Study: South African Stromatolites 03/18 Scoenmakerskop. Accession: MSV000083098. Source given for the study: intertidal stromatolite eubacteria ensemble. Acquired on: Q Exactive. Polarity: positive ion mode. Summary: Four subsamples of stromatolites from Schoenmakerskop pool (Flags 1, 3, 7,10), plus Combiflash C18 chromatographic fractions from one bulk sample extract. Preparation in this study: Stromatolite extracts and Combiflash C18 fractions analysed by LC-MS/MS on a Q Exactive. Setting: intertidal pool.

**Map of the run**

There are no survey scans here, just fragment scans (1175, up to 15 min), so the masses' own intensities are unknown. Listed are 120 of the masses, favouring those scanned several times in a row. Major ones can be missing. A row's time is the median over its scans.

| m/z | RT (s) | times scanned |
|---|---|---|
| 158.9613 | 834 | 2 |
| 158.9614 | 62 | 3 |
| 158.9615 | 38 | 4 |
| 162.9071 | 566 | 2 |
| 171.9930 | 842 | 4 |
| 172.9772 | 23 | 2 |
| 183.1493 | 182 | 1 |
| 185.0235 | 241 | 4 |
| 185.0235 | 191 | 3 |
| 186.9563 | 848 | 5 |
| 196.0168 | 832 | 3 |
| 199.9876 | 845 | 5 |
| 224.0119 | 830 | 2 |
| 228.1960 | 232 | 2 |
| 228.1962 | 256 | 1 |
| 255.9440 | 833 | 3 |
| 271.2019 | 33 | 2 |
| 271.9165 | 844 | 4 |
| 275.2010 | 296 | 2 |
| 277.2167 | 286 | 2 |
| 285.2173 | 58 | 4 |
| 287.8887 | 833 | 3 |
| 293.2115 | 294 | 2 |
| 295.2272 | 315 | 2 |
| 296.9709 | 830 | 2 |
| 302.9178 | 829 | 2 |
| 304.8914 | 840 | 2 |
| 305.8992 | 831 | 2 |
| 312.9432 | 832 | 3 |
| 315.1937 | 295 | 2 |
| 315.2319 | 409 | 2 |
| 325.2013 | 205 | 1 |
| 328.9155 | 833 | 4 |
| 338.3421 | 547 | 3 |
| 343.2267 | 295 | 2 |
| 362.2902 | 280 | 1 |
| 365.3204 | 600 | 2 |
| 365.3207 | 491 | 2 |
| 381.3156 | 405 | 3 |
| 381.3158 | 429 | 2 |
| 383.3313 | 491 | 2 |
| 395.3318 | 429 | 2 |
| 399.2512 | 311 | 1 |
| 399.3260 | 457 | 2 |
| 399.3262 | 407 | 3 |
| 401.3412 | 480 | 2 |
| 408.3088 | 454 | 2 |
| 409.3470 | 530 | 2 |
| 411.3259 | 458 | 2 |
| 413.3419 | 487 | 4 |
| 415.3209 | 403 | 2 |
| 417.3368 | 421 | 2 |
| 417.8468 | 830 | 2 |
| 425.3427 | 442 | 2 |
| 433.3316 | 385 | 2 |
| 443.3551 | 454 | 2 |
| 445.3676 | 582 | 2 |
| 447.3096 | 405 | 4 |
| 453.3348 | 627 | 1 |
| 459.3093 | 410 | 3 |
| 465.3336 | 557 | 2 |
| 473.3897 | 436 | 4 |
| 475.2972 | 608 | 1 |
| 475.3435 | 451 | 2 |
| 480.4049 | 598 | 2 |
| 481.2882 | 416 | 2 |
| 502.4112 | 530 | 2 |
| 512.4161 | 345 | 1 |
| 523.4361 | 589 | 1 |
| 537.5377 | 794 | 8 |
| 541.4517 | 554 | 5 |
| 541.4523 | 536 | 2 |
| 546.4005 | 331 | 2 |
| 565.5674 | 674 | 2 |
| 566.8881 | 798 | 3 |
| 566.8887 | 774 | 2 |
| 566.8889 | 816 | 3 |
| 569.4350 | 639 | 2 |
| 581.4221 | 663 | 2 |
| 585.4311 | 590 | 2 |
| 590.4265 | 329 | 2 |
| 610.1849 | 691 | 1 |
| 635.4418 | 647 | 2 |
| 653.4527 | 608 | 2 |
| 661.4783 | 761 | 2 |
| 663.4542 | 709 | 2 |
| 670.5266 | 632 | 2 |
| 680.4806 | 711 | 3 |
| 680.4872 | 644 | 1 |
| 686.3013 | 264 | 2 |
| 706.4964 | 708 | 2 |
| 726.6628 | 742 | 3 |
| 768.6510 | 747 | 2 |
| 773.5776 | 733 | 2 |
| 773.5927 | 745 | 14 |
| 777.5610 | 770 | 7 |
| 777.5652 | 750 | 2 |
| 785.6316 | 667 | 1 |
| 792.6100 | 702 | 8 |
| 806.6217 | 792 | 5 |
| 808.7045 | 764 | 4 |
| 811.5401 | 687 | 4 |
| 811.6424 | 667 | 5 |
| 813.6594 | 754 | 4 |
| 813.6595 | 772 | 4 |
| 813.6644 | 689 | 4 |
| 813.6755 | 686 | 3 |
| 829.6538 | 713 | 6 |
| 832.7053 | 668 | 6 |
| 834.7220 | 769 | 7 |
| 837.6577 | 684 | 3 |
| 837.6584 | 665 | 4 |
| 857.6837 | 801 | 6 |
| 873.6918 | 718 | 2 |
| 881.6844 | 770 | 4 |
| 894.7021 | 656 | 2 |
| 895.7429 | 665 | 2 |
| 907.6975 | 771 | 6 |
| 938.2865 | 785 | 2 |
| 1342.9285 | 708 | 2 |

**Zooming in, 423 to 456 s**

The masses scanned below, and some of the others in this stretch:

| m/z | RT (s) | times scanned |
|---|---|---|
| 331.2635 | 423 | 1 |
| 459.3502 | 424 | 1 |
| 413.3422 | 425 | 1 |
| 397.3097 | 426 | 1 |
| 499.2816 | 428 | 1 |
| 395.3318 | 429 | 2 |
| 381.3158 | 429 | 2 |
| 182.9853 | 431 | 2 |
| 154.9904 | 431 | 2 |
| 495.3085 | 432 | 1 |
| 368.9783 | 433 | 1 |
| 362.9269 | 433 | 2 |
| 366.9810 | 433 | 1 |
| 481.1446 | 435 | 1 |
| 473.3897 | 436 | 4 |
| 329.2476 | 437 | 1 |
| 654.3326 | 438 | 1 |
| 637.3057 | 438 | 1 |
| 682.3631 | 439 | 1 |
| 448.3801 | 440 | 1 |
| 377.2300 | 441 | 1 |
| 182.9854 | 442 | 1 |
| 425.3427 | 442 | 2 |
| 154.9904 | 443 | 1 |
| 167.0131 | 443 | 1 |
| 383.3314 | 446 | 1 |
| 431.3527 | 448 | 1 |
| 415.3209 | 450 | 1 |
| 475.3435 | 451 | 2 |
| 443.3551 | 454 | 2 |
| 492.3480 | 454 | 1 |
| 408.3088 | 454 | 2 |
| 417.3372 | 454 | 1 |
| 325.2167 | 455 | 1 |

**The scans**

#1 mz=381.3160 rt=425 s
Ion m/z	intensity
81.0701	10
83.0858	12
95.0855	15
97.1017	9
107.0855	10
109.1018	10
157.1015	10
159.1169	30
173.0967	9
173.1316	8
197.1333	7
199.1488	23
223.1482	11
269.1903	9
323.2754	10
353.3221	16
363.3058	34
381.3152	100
Precursor loses H2O to 363.3058, CO to 353.3221. Peaks explained: 363.3058 C27H39+, 199.1488 C15H19+, 159.1169 C12H15+, 95.0855 C7H11+. Ion C27H41O+, likely [M+H-2H2O]+ of C27H44O3; structure open. (p = 0.73) Class: Steroids and steroid derivatives.

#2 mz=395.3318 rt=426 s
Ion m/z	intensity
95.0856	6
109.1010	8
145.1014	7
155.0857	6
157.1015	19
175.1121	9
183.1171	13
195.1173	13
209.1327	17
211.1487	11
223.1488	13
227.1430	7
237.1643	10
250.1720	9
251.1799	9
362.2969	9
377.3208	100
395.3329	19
Peaks explained: 377.3208 C28H41+, 209.1327 C16H17+, 157.1015 C12H13+. Composition C28H43O+; not identified further. (p = 1.00)

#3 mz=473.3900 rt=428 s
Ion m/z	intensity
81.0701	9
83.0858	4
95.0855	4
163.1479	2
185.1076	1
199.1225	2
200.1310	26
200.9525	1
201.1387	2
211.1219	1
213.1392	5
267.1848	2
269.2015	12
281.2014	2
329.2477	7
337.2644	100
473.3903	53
Tentative formulas, best first: C33H49N2+, score 0.89. Under C33H49N2+: assigned ions: 337.2644 C23H33N2+, 269.2015 C18H25N2+, 213.1392 C14H17N2+, 81.0701 C6H9+. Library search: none.

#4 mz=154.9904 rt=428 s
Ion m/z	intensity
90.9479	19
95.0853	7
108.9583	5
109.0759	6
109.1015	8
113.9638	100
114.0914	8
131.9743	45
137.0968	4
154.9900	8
Probably not a sample metabolite as such: iron adduct ion, FeC4H7N2O+. (p = 0.92)

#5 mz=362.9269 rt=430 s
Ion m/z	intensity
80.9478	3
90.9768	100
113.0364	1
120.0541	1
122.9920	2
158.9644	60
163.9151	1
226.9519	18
Likely salt cluster ion. (p = 0.80)

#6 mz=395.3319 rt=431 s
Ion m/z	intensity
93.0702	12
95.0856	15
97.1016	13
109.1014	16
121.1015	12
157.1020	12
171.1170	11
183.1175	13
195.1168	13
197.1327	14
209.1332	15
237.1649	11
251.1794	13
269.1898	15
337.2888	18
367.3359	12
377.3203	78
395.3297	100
Assigned product ions: 377.3203 C28H41+, 337.2888 C25H37+, 109.1014 C8H13+, 95.0856 C7H11+. Composition C28H43O+; not identified further. (p = 0.98) Class: Steroids and steroid derivatives.

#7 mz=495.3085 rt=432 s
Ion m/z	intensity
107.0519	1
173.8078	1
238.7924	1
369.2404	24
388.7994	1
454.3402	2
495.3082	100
Composition C29H44NaO5+; not identified further. This ion alone may not settle the call. (p = 0.93)

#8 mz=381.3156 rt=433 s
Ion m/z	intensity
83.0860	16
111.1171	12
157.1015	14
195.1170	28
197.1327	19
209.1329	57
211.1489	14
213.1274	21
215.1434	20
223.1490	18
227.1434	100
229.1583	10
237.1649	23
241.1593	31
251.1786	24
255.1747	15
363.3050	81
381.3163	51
Peaks explained: 363.3050 C27H39+, 241.1593 C17H21O+, 237.1649 C18H21+, 227.1434 C16H19O+, 209.1329 C16H17+, 195.1170 C15H15+. Composition C27H41O+; not identified further. (p = 0.99)

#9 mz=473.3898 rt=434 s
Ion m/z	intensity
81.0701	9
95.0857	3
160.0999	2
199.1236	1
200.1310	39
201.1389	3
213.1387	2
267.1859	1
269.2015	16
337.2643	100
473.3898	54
Assigned ions: 337.2643 C23H33N2+, 269.2015 C18H25N2+. The ion is best explained as C33H49N2+.

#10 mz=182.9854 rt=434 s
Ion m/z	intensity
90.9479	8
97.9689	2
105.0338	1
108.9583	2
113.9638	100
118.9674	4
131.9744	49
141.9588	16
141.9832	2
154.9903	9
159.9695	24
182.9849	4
Likely inorganic or metal-containing ion. (p = 0.80)

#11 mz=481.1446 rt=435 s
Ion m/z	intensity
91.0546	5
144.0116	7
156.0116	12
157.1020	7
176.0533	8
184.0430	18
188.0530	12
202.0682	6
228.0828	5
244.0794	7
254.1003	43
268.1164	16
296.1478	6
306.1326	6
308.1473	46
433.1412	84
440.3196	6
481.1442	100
Precursor loses CH4S to 433.1412. Low-mass fragments fit 91.0546 C7H7+. No confident formula. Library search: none.

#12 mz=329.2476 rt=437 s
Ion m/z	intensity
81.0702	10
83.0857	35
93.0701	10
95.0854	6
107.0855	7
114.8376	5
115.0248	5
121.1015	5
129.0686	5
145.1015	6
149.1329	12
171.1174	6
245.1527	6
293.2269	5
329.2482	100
Fragments: 149.1329 C11H17+, 93.0701 C7H9+, 83.0857 C6H11+. Composition C22H33O2+; not identified further. (p = 0.98)

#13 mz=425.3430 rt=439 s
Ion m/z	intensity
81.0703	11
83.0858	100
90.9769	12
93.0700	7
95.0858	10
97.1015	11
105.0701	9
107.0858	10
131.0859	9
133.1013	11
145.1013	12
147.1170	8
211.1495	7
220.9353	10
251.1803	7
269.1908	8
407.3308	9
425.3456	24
Fragments: 145.1013 C11H13+, 83.0858 C6H11+. Composition C29H45O2+; not identified further. (p = 0.99) Class: Steroids and steroid derivatives.

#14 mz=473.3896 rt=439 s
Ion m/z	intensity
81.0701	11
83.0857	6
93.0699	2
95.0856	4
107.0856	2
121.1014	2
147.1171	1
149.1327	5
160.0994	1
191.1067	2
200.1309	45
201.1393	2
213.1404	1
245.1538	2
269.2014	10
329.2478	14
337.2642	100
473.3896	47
Tentative formulas, best first: C33H49N2+, score 0.59. Under C33H49N2+: assigned product ions: 337.2642 C23H33N2+, 269.2014 C18H25N2+, 149.1327 C11H17+, 83.0857 C6H11+, 81.0701 C6H9+. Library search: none.

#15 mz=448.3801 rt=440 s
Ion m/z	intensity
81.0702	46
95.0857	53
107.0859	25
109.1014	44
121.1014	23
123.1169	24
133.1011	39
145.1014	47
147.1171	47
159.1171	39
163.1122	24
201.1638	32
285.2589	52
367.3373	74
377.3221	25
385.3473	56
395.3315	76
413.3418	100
Precursor loses H2O + NH3 to 413.3418. Peaks explained: 413.3418 C28H45O2+, 395.3315 C28H43O+, 385.3473 C27H45O+, 367.3373 C27H43+. Best ion formula, uncertain: C28H50NO3+. (p = 0.69) Class: Steroids and steroid derivatives.

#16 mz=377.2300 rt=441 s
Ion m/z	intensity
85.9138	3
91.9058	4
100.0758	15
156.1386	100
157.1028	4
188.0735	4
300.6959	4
Low-mass fragments fit 156.1386 C9H18NO+, 100.0758 C5H10NO+. No confident formula. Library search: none.

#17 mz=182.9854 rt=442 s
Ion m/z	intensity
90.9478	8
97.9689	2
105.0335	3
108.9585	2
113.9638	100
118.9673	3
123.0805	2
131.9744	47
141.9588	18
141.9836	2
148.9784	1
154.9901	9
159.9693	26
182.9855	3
Likely inorganic or metal-containing ion. (p = 0.80)

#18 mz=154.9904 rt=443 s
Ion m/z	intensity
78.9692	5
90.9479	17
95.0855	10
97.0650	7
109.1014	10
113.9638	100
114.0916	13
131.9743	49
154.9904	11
Probably not a sample metabolite as such: iron adduct ion, FeC4H7N2O+. (p = 0.92)

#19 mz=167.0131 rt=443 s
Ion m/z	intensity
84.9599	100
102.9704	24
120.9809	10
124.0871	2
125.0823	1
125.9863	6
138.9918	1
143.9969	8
Likely inorganic or metal-containing ion. (p = 0.80)

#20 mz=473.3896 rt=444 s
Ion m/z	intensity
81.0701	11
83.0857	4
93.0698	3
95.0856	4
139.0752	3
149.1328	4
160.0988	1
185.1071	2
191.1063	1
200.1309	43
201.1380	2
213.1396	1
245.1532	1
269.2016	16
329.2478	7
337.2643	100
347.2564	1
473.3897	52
Tentative formulas, best first: C33H49N2+, score 0.72. Under C33H49N2+: fragment formulas: 337.2643 C23H33N2+, 269.2016 C18H25N2+, 149.1328 C11H17+, 95.0856 C7H11+, 81.0701 C6H9+. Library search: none.

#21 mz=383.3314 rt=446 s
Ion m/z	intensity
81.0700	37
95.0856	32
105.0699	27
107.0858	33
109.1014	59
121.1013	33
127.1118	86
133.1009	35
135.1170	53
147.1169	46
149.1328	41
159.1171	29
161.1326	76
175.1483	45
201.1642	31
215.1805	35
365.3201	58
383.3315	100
Fragment formulas: 365.3201 C27H41+, 161.1326 C12H17+, 147.1169 C11H15+, 135.1170 C10H15+, 127.1118 C8H15O+, 109.1014 C8H13+. Composition C27H43O+; not identified further. (p = 1.00). Class: Steroids and steroid derivatives.
Structure candidates for C27H44O2 [M+H-H2O]+, most likely first:
  24-oxocholesterol (LMST01010133), CC(C)C(=O)CCC(C)C1CCC2C3CC=C4CC(O)CCC4(C)C3CCC12C: 0.13
  other: 0.87

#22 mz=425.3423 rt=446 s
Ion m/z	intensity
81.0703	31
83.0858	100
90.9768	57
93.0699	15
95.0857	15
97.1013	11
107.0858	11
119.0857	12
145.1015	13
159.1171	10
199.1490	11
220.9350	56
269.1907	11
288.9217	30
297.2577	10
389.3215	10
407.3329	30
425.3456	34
Fragment formulas: 95.0857 C7H11+, 93.0699 C7H9+, 83.0858 C6H11+, 81.0703 C6H9+. Composition C29H45O2+; not identified further. (p = 0.99) Class: Steroids and steroid derivatives.

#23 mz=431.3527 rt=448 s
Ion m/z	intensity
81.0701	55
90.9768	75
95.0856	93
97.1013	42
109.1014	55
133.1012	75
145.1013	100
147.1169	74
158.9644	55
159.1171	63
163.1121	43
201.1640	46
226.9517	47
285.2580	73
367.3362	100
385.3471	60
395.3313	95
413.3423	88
Peaks explained: 413.3423 C28H45O2+, 395.3313 C28H43O+, 367.3362 C27H43+, 145.1013 C11H13+, 133.1012 C10H13+, 95.0856 C7H11+. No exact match. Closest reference: Deoxycholic acid, CC(CCC(=O)O)C1CCC2C3CCC4CC(O)CCC4(C)C3CC(O)C12C ([M+H-H2O]+ 375.2894), shifted by +56.0626 (+C4H8). That gives C28H47O3+. Treat the relationship as a lead only.

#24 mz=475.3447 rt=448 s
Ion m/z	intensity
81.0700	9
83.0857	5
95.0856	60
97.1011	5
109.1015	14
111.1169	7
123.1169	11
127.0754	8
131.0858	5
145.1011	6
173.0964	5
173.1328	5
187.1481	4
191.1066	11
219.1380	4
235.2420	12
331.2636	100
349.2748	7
Fragments: 331.2636 C22H35O2+, 235.2420 C17H31+, 191.1066 C12H15O2+, 123.1169 C9H15+, 109.1015 C8H13+, 95.0856 C7H11+. Composition C29H47O5+; not identified further. (p = 0.94)

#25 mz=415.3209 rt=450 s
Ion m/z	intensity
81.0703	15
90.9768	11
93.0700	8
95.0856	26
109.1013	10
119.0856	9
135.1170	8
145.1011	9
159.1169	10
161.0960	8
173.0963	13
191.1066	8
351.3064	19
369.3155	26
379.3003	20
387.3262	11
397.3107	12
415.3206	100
Assigned product ions: 379.3003 C27H39O+, 369.3155 C26H41O+, 95.0856 C7H11+. Composition C27H43O3+; not identified further. (p = 0.99) Class: Steroids and steroid derivatives.

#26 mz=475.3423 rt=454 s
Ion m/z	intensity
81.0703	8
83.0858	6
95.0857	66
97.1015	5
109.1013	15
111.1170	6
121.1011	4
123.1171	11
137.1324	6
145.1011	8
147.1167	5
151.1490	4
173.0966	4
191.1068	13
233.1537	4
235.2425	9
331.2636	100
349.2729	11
Peaks explained: 331.2636 C22H35O2+, 109.1013 C8H13+, 95.0857 C7H11+. Composition C29H47O5+; not identified further. (p = 0.94)

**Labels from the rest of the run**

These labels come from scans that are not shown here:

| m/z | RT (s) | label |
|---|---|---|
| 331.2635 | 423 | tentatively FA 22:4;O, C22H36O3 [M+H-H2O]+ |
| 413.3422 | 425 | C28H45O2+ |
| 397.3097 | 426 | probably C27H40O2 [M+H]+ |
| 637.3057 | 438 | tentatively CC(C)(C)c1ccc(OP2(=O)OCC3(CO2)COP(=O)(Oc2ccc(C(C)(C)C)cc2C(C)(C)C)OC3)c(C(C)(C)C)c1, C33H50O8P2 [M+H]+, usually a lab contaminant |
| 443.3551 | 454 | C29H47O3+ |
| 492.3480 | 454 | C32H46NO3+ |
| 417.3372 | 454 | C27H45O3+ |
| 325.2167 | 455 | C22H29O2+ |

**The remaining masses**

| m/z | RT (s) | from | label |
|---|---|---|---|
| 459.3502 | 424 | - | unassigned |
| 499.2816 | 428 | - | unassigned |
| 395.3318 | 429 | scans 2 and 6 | C28H43O+ |
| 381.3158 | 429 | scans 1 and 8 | probably C27H44O3 [M+H-2H2O]+ |
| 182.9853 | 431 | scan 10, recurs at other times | probably an inorganic or metal-containing ion (perhaps background, or a peak's tail) |
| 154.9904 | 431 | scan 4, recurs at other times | probably an iron adduct ion (perhaps background, or a peak's tail) |
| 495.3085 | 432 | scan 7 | probably C29H44NaO5+ |
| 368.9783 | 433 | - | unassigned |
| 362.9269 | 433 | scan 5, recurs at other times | probably a salt cluster ion (perhaps background, or a peak's tail) |
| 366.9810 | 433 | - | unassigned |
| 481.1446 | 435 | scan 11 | unassigned |
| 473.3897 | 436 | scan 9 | C33H49N2+ |
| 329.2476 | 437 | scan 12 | C22H33O2+ |
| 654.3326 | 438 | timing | probably [M+NH4]+ of the molecule that gives 637.3057 (C33H50O8P2), usually a lab contaminant |
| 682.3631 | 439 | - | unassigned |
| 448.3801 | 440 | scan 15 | tentatively C28H50NO3+ |
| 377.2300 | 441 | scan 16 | unassigned |
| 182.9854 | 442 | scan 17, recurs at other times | probably an inorganic or metal-containing ion (perhaps background, or a peak's tail) |
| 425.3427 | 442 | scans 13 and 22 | C29H45O2+ |
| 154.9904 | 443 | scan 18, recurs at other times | probably an iron adduct ion (perhaps background, or a peak's tail) |
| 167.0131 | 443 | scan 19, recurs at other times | probably an inorganic or metal-containing ion (perhaps background, or a peak's tail) |
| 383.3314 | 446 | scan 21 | C27H43O+ |
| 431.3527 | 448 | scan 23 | C28H47O3+ |
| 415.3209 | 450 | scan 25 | C27H43O3+ |
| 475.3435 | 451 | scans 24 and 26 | C29H47O5+ |
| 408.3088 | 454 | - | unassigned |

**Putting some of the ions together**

- At 438 s, 2 masses probably come from one molecule, tentatively CC(C)(C)c1ccc(OP2(=O)OCC3(CO2)COP(=O)(Oc2ccc(C(C)(C)C)cc2C(C)(C)C)OC3)c(C(C)(C)C)c1 (C33H50O8P2), usually a lab contaminant: 637.3057 [M+H]+ and 654.3326 [M+NH4]+.